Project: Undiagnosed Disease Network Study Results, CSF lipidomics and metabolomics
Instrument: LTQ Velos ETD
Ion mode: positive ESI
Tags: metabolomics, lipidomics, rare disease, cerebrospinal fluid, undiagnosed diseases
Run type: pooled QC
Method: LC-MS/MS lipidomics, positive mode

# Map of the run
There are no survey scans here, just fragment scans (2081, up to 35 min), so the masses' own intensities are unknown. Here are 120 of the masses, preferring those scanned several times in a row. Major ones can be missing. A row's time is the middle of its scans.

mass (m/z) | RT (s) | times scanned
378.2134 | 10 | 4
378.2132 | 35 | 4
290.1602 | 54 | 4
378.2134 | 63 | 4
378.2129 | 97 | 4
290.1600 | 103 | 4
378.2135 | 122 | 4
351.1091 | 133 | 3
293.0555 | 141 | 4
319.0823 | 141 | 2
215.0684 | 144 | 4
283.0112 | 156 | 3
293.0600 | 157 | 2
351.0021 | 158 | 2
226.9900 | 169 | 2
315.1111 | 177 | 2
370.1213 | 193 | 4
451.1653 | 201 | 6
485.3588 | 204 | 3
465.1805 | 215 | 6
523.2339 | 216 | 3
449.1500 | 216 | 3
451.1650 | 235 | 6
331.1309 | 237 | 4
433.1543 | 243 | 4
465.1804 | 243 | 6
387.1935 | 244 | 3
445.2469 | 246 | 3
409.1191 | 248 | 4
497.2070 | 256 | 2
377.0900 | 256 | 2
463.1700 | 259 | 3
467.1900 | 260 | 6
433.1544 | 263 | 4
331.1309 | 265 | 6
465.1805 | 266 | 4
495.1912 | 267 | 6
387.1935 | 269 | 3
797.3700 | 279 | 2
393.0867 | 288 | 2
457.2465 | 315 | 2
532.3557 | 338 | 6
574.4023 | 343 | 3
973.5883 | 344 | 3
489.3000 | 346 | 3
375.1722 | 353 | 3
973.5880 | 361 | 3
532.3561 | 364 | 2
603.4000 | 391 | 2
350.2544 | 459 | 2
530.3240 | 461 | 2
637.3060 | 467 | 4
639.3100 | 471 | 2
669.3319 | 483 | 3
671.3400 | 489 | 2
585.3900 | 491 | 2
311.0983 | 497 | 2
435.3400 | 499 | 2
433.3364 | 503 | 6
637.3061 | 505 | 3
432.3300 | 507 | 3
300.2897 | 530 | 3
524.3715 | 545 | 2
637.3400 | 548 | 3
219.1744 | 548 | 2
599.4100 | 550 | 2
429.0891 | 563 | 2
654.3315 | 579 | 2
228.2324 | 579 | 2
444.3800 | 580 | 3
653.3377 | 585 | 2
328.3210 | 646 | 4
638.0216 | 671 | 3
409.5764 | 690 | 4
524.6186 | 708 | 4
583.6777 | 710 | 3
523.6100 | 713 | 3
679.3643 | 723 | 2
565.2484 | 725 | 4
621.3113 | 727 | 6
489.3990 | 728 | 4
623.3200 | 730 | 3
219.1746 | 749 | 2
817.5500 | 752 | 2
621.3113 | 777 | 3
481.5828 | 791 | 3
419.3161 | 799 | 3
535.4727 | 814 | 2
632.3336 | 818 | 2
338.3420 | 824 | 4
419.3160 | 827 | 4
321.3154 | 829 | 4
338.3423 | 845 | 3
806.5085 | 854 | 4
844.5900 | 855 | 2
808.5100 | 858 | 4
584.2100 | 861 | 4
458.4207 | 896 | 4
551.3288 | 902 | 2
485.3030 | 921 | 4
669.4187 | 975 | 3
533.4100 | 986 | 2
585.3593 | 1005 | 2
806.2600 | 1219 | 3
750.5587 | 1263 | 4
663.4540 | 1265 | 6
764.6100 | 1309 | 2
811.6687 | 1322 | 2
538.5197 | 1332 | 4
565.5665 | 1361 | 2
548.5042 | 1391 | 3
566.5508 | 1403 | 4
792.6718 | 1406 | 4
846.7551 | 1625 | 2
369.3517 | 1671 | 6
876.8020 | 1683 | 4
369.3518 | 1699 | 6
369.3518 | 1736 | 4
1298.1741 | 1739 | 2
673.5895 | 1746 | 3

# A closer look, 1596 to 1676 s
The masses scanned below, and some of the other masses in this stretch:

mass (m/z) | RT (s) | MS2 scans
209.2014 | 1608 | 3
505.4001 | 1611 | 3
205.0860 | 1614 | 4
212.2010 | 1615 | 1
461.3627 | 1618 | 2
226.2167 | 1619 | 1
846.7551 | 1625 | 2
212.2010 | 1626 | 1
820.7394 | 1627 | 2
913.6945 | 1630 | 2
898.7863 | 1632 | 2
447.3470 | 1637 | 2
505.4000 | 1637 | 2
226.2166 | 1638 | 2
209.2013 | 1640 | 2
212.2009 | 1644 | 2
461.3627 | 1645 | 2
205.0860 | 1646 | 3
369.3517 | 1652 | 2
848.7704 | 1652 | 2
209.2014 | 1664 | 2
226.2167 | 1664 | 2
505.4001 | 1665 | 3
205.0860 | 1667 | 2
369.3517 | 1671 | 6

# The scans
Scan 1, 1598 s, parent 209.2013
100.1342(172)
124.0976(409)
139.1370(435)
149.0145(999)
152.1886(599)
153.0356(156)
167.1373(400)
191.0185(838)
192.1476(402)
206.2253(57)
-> Best ion formula, uncertain: C13H25N2+. A better scan would help confirm this.

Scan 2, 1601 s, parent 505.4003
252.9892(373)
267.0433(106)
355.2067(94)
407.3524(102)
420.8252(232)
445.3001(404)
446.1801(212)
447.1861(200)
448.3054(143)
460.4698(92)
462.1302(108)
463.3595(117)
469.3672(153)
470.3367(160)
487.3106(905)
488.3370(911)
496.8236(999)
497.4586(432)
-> Best ion formula, uncertain: C30H53N2O4+. A better scan would help confirm this.

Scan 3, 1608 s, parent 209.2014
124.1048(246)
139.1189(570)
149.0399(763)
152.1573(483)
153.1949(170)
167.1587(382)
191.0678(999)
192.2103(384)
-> Ion formula C13H25N2+; adduct and structure open. A better scan would help confirm this.

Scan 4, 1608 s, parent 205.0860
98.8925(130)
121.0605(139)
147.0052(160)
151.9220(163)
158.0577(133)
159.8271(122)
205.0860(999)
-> Best ion formula, uncertain: C12H13O3+.

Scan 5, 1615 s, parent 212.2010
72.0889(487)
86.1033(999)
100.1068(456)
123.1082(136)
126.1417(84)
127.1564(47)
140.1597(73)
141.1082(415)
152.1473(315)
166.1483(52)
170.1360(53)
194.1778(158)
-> Best ion formula, uncertain: C13H26NO+. Much of the strong signal is not assigned to this ion.

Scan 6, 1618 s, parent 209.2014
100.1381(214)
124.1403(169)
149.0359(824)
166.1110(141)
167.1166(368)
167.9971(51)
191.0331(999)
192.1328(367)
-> Ion formula C13H25N2+; adduct and structure open. A better scan would help confirm this.

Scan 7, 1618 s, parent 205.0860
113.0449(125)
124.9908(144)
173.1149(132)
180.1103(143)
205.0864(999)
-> Best ion formula, uncertain: C12H13O3+.

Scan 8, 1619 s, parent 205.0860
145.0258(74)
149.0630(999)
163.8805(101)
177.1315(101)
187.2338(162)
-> Best ion formula, uncertain: C12H13O3+. A better scan would help confirm this. Much of the strong signal is not assigned to this ion.

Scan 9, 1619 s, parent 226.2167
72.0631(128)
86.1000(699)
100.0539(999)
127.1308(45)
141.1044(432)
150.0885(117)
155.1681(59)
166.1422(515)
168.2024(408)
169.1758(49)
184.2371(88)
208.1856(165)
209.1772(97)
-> Best ion formula, uncertain: C14H28NO+. A better scan would help confirm this. Much of the strong signal is not assigned to this ion.

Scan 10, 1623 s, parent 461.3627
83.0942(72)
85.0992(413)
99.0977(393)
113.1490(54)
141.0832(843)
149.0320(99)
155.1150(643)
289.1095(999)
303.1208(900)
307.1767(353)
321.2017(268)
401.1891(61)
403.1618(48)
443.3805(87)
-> Best ion formula, uncertain: C29H49O4+. This ion alone may not settle the call. Much of the strong signal is not assigned to this ion.

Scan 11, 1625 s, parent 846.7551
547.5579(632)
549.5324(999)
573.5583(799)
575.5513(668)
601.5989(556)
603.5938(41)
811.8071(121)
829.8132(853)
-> Best ion formula, uncertain: C53H100NO6+.

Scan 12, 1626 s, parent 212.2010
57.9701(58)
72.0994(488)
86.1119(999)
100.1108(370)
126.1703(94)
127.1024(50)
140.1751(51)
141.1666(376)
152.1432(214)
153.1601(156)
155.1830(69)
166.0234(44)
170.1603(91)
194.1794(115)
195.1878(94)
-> Best ion formula, uncertain: C13H26NO+. Much of the strong signal is not assigned to this ion.

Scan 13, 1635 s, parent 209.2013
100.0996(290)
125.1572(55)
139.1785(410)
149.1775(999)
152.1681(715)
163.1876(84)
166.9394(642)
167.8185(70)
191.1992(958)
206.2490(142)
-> Best ion formula, uncertain: C13H25N2+. A better scan would help confirm this.

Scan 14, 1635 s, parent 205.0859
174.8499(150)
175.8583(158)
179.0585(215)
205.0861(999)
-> Best ion formula, uncertain: C12H13O3+.

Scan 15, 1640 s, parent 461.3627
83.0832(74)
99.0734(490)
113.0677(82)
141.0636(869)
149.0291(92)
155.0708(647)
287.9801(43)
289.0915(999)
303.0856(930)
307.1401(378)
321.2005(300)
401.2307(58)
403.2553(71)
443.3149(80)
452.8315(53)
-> Best ion formula, uncertain: C29H49O4+. Much of the strong signal is not assigned to this ion.

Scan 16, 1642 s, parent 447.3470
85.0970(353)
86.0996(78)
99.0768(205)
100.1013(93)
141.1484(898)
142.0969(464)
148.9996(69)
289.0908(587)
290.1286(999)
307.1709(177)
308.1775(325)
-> Best ion formula, uncertain: C28H47O4+. A better scan would help confirm this. Much of the strong signal is not assigned to this ion.

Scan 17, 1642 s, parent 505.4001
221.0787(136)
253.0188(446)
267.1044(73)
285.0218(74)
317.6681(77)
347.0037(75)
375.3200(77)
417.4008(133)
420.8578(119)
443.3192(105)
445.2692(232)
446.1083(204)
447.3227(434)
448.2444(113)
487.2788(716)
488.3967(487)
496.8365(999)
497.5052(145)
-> Best ion formula, uncertain: C30H53N2O4+. A better scan would help confirm this.

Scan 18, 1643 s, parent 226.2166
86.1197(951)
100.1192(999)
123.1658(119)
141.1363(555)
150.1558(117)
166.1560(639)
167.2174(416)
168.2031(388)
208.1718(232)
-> Best ion formula, uncertain: C14H28NO+. A better scan would help confirm this. Much of the strong signal is not assigned to this ion.

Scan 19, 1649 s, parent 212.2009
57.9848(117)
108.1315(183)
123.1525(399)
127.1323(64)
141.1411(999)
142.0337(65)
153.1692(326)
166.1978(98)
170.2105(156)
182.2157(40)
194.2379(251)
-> Best ion formula, uncertain: C13H26NO+. A better scan would help confirm this. Much of the strong signal is not assigned to this ion.

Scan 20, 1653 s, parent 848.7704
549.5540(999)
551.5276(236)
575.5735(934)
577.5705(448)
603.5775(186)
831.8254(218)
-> Best ion formula, uncertain: C53H102NO6+. A better scan would help confirm this. Much of the strong signal is not assigned to this ion.

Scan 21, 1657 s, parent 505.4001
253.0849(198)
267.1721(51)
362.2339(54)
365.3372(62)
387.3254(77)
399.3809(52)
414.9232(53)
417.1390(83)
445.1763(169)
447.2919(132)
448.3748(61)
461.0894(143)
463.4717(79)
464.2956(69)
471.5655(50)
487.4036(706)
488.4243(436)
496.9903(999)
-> Best ion formula, uncertain: C30H53N2O4+. A better scan would help confirm this. Much of the strong signal is not assigned to this ion.

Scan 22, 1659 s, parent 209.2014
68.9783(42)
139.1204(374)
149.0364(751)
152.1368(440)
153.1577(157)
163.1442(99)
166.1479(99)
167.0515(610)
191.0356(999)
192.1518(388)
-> Best ion formula, uncertain: C13H25N2+. A better scan would help confirm this.

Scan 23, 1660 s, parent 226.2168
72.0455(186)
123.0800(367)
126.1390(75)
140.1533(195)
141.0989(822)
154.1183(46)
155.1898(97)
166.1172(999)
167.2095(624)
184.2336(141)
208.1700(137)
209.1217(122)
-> Best ion formula, uncertain: C14H28NO+. A better scan would help confirm this. Much of the strong signal is not assigned to this ion.

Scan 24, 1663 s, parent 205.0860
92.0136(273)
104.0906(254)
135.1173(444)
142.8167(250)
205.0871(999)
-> Best ion formula, uncertain: C12H13O3+. A better scan would help confirm this.

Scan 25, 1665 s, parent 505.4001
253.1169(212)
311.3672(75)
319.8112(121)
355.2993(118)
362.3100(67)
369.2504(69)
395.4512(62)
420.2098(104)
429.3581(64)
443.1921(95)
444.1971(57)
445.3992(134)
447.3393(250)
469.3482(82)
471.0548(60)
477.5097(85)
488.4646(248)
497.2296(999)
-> Best ion formula, uncertain: C30H53N2O4+. A better scan would help confirm this.

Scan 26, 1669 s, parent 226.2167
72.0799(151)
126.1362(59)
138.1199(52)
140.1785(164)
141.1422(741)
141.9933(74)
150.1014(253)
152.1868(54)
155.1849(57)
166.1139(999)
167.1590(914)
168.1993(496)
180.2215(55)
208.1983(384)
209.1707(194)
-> Best ion formula, uncertain: C14H28NO+. A better scan would help confirm this. Much of the strong signal is not assigned to this ion.

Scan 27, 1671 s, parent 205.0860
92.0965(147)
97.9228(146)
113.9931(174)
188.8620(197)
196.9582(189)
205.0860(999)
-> Best ion formula, uncertain: C12H13O3+.

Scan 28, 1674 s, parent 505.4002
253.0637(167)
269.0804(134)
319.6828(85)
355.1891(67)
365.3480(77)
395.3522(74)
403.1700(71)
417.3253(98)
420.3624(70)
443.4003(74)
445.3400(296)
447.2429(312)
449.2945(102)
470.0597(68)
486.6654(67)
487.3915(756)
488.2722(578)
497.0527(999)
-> Best ion formula, uncertain: C30H53N2O4+. A better scan would help confirm this.

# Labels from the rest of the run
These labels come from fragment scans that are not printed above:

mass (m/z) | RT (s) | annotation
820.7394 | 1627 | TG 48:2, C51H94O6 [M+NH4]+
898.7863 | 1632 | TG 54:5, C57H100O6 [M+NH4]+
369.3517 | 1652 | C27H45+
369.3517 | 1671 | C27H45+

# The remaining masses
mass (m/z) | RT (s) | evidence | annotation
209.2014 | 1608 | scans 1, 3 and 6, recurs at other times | tentatively C13H25N2+ (perhaps background, or a peak's tail)
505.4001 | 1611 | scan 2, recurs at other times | tentatively C30H53N2O4+ (perhaps background, or a peak's tail)
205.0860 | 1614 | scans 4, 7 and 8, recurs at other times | tentatively C12H13O3+ (perhaps background, or a peak's tail)
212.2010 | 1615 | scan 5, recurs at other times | tentatively C13H26NO+ (the spectrum may be mixed) (perhaps background, or a peak's tail)
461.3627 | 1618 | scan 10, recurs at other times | tentatively C29H49O4+ (the spectrum may be mixed) (perhaps background, or a peak's tail)
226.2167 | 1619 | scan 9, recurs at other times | tentatively C14H28NO+ (the spectrum may be mixed) (perhaps background, or a peak's tail)
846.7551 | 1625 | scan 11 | tentatively C53H100NO6+
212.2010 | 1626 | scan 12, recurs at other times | tentatively C13H26NO+ (the spectrum may be mixed) (perhaps background, or a peak's tail)
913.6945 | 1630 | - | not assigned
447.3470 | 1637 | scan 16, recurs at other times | tentatively C28H47O4+ (the spectrum may be mixed) (perhaps background, or a peak's tail)
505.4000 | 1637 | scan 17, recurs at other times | tentatively C30H53N2O4+ (perhaps background, or a peak's tail)
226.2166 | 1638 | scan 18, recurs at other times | tentatively C14H28NO+ (the spectrum may be mixed) (perhaps background, or a peak's tail)
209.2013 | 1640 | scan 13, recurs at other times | tentatively C13H25N2+ (perhaps background, or a peak's tail)
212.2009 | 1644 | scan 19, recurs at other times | tentatively C13H26NO+ (the spectrum may be mixed) (perhaps background, or a peak's tail)
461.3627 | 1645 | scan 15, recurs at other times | tentatively C29H49O4+ (the spectrum may be mixed) (perhaps background, or a peak's tail)
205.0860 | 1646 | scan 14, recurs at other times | tentatively C12H13O3+ (perhaps background, or a peak's tail)
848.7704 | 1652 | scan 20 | tentatively C53H102NO6+ (the spectrum may be mixed)
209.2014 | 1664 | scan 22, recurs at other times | tentatively C13H25N2+ (perhaps background, or a peak's tail)
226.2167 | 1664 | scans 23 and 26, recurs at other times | tentatively C14H28NO+ (the spectrum may be mixed) (perhaps background, or a peak's tail)
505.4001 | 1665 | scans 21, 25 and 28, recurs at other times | tentatively C30H53N2O4+ (the spectrum may be mixed) (perhaps background, or a peak's tail)
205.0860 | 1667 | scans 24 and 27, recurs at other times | tentatively C12H13O3+ (perhaps background, or a peak's tail)